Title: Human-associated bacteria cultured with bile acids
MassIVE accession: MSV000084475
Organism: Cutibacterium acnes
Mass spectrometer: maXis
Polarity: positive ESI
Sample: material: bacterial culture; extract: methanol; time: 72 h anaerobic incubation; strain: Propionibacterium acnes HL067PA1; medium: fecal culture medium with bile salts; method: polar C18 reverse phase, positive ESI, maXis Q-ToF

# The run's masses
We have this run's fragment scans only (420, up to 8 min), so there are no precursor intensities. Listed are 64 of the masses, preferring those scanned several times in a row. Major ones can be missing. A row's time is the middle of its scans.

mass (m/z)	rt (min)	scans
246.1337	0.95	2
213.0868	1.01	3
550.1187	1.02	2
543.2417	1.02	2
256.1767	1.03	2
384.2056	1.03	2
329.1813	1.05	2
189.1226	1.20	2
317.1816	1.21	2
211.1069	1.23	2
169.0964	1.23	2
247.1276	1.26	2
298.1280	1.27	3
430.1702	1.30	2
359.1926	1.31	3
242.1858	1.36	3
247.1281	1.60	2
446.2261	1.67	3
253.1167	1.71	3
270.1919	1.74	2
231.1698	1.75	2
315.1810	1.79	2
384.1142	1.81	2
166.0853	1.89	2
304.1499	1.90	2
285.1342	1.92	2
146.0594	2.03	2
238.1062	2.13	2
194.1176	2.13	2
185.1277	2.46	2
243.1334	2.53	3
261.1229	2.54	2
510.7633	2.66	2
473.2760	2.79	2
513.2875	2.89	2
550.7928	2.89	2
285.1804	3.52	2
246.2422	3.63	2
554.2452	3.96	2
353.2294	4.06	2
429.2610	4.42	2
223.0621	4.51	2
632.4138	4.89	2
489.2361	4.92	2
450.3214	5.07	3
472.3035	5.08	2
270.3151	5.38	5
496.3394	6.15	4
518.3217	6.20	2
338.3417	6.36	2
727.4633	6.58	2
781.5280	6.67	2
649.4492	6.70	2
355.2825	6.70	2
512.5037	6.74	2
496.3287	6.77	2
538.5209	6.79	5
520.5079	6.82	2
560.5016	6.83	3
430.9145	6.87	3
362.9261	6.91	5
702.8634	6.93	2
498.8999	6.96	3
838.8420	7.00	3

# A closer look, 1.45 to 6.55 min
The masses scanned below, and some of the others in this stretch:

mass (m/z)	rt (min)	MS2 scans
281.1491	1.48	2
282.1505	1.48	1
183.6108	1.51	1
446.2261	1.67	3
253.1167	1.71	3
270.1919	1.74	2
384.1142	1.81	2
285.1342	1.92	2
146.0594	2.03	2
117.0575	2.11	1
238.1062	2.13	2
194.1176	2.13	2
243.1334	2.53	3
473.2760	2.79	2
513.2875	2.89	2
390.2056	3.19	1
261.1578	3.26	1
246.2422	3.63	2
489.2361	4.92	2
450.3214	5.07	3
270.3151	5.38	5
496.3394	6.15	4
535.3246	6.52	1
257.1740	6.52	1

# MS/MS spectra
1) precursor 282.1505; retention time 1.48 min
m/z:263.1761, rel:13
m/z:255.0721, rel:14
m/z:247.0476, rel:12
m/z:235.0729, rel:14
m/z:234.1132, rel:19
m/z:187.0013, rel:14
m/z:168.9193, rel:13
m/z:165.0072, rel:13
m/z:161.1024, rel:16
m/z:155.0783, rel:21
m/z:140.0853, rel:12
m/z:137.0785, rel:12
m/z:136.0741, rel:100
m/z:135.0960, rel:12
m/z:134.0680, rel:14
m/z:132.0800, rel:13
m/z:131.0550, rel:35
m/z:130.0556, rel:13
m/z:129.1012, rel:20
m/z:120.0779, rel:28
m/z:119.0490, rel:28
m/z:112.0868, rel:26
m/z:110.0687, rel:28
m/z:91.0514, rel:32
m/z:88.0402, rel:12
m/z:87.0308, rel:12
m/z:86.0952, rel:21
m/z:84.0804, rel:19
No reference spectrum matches. No formula scored well. Small ions: 132.0800 C9H10N+, 86.0952 C5H12N+, 84.0804 C5H10N+. Often a marker: 86.0952 (leucine or isoleucine immonium), 84.0804 (lysine or pipecolate immonium); isomers are possible.

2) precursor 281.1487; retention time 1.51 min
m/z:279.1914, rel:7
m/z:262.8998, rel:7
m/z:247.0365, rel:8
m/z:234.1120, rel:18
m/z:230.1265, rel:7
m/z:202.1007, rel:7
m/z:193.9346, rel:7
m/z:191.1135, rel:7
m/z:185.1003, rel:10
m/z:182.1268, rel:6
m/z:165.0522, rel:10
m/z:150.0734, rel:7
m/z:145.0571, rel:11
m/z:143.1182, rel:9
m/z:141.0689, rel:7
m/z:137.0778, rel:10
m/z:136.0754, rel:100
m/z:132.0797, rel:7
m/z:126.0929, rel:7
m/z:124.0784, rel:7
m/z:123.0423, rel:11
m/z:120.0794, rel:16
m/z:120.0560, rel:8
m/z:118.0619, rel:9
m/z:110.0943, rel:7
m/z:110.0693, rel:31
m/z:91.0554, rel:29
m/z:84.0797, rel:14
[M+H]+ of C14H20N2O4; a weak lead is Val-Tyr, CC(C)C(N)C(=O)NC(Cc1ccc(O)cc1)C(=O)O or something close to it. (p = 0.59).
Fragment ions:
  84.0797 = C5H10N+
  132.0797 = C9H10N+
  136.0754 = C8H10NO+
  141.0689 = C11H9+
  143.1182 = C7H15N2O+
  234.1120 = C13H16NO3+

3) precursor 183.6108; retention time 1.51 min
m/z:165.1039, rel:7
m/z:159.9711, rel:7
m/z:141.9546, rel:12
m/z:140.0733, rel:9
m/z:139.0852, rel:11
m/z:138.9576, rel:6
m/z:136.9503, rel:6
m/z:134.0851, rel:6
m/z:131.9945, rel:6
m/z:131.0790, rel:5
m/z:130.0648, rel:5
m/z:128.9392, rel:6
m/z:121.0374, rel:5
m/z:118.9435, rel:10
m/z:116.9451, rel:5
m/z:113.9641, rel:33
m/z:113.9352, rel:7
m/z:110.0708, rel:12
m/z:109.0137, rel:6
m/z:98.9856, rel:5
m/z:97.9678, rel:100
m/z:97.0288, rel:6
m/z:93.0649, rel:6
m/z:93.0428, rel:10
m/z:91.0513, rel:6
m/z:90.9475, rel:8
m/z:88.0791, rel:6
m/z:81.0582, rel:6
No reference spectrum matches. No formula scored well.

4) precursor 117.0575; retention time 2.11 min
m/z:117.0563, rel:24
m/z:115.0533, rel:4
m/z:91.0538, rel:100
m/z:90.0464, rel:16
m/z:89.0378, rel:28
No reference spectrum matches. No formula scored well. Neutral losses: HCN to 90.0464. Small ions: 89.0378 C7H5+.

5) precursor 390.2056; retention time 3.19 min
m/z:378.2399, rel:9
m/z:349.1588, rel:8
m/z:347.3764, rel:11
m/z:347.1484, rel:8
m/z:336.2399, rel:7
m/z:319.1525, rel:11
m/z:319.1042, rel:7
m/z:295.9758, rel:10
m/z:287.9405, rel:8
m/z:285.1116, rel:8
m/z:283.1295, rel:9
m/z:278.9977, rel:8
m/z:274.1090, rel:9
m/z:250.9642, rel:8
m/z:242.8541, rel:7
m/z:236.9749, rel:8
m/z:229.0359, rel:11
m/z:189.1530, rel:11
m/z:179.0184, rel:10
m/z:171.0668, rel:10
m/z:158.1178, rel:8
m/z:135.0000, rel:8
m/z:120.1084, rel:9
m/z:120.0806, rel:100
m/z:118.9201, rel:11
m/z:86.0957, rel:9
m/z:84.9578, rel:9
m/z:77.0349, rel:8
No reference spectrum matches. No formula scored well. Small ions: 158.1178 C8H16NO2+, 120.0806 C8H10N+, 86.0957 C5H12N+. Often a marker: 120.0806 (phenylalanine immonium); isomers are possible.

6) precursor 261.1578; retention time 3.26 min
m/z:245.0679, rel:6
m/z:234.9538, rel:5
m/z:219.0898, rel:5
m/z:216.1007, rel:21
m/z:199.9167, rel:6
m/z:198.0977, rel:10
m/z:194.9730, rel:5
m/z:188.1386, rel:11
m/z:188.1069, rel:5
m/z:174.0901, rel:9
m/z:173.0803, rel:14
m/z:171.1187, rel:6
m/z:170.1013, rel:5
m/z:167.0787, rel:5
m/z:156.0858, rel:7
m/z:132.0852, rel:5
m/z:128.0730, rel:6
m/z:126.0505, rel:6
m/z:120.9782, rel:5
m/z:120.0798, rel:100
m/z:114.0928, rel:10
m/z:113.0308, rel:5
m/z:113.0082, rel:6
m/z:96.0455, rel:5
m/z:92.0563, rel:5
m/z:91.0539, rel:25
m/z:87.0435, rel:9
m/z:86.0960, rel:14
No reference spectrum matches. No formula scored well. Small ions: 120.0798 C8H10N+, 91.0539 C7H7+, 87.0435 C4H7O2+, 86.0960 C5H12N+. Often a marker: 120.0798 (phenylalanine immonium), 91.0539 (benzyl or tropylium); isomers are possible.

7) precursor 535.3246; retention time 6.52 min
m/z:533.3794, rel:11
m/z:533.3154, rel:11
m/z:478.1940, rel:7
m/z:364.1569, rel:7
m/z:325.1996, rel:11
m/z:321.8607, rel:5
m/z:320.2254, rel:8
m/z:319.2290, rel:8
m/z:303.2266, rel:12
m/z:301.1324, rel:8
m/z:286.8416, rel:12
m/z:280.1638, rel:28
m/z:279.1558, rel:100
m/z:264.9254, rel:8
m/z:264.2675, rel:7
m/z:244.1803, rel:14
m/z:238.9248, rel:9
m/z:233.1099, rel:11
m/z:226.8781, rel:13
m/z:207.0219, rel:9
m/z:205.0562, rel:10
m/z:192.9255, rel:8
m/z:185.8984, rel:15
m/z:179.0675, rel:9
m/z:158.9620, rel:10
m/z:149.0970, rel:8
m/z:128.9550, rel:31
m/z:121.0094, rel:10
Best ion formula, uncertain: C28H48NaO8+. (p = 0.69).
Fragment ions:
  179.0675 = C8H12NaO3+
  279.1558 = C14H24NaO4+

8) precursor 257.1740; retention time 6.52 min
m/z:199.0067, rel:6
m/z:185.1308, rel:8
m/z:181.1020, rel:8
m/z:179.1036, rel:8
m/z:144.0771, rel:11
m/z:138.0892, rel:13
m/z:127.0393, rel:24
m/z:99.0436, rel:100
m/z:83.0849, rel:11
Best ion formula, uncertain: C14H25O4+. (p = 0.50).
Ranked candidates for C14H24O4 [M+H]+:
  dibutyl cyclobutane-1,1-dicarboxylate, CCCCOC(=O)C1(C(=O)OCCCC)CCC1, p=0.11
  none of these, p=0.89
Fragment ions:
  83.0849 = C6H11+
  99.0436 = C5H7O2+
  127.0393 = C6H7O3+

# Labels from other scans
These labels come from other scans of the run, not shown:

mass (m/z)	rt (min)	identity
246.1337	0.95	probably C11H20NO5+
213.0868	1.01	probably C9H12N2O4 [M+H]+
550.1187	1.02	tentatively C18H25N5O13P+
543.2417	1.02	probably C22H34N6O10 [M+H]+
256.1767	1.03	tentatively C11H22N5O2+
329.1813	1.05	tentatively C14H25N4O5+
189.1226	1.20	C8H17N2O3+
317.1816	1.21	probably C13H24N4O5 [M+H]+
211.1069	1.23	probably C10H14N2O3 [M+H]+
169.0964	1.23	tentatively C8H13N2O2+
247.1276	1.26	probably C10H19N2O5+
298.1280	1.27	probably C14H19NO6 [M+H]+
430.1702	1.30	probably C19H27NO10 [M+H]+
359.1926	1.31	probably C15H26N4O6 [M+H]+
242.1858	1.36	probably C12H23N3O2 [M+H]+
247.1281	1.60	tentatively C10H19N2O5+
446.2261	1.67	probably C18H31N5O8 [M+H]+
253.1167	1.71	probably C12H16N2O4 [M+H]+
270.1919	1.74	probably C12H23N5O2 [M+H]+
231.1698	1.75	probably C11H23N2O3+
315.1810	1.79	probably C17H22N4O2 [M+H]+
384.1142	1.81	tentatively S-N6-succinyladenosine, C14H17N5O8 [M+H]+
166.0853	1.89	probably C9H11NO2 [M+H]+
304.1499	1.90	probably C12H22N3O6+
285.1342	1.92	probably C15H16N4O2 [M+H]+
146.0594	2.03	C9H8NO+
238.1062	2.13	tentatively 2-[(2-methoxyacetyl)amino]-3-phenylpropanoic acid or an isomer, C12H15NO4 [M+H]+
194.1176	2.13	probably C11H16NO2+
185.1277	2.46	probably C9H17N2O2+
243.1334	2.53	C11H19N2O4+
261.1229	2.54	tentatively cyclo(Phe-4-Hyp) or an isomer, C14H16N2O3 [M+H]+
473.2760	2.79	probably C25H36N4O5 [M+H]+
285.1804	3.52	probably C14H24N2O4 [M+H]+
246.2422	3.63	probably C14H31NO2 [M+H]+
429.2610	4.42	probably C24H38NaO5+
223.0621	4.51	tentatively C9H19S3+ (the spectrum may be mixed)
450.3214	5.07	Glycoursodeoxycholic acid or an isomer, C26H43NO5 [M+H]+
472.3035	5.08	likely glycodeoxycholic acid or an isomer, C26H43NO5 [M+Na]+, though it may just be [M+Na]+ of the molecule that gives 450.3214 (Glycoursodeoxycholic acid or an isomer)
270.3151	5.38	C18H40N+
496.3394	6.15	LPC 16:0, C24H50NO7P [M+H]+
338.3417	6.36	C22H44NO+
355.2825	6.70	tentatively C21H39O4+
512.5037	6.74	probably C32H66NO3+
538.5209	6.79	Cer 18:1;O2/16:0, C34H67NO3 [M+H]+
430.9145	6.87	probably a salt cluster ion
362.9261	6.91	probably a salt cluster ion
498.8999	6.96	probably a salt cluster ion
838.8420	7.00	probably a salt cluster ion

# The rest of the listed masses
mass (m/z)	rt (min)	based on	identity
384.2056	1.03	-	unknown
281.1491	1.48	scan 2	tentatively Val-Tyr or an isomer, C14H20N2O4 [M+H]+
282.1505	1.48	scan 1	unknown
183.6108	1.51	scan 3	unknown
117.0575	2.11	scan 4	unknown
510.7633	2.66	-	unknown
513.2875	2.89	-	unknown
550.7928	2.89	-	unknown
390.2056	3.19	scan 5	unknown
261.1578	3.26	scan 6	unknown
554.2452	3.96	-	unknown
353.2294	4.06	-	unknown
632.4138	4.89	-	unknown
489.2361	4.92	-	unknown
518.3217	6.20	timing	probably [M+Na]+ of the molecule that gives 496.3394 (LPC 16:0)
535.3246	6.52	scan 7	tentatively C28H48NaO8+
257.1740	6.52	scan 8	tentatively C14H25O4+
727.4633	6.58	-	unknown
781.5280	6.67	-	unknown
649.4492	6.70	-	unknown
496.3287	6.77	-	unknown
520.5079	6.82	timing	probably [M+H-H2O]+ of the molecule that gives 538.5209 (Cer 18:1;O2/16:0)
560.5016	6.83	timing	probably [M+Na]+ of the molecule that gives 538.5209 (Cer 18:1;O2/16:0)
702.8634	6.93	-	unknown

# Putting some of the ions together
- At 6.15 min, 2 masses probably come from one molecule, LPC 16:0 (C24H50NO7P): 496.3394 [M+H]+ and 518.3217 [M+Na]+.
- At 6.79 min, 3 masses probably come from one molecule, Cer 18:1;O2/16:0 (C34H67NO3): 538.5209 [M+H]+, 560.5016 [M+Na]+ and 520.5079 [M+H-H2O]+.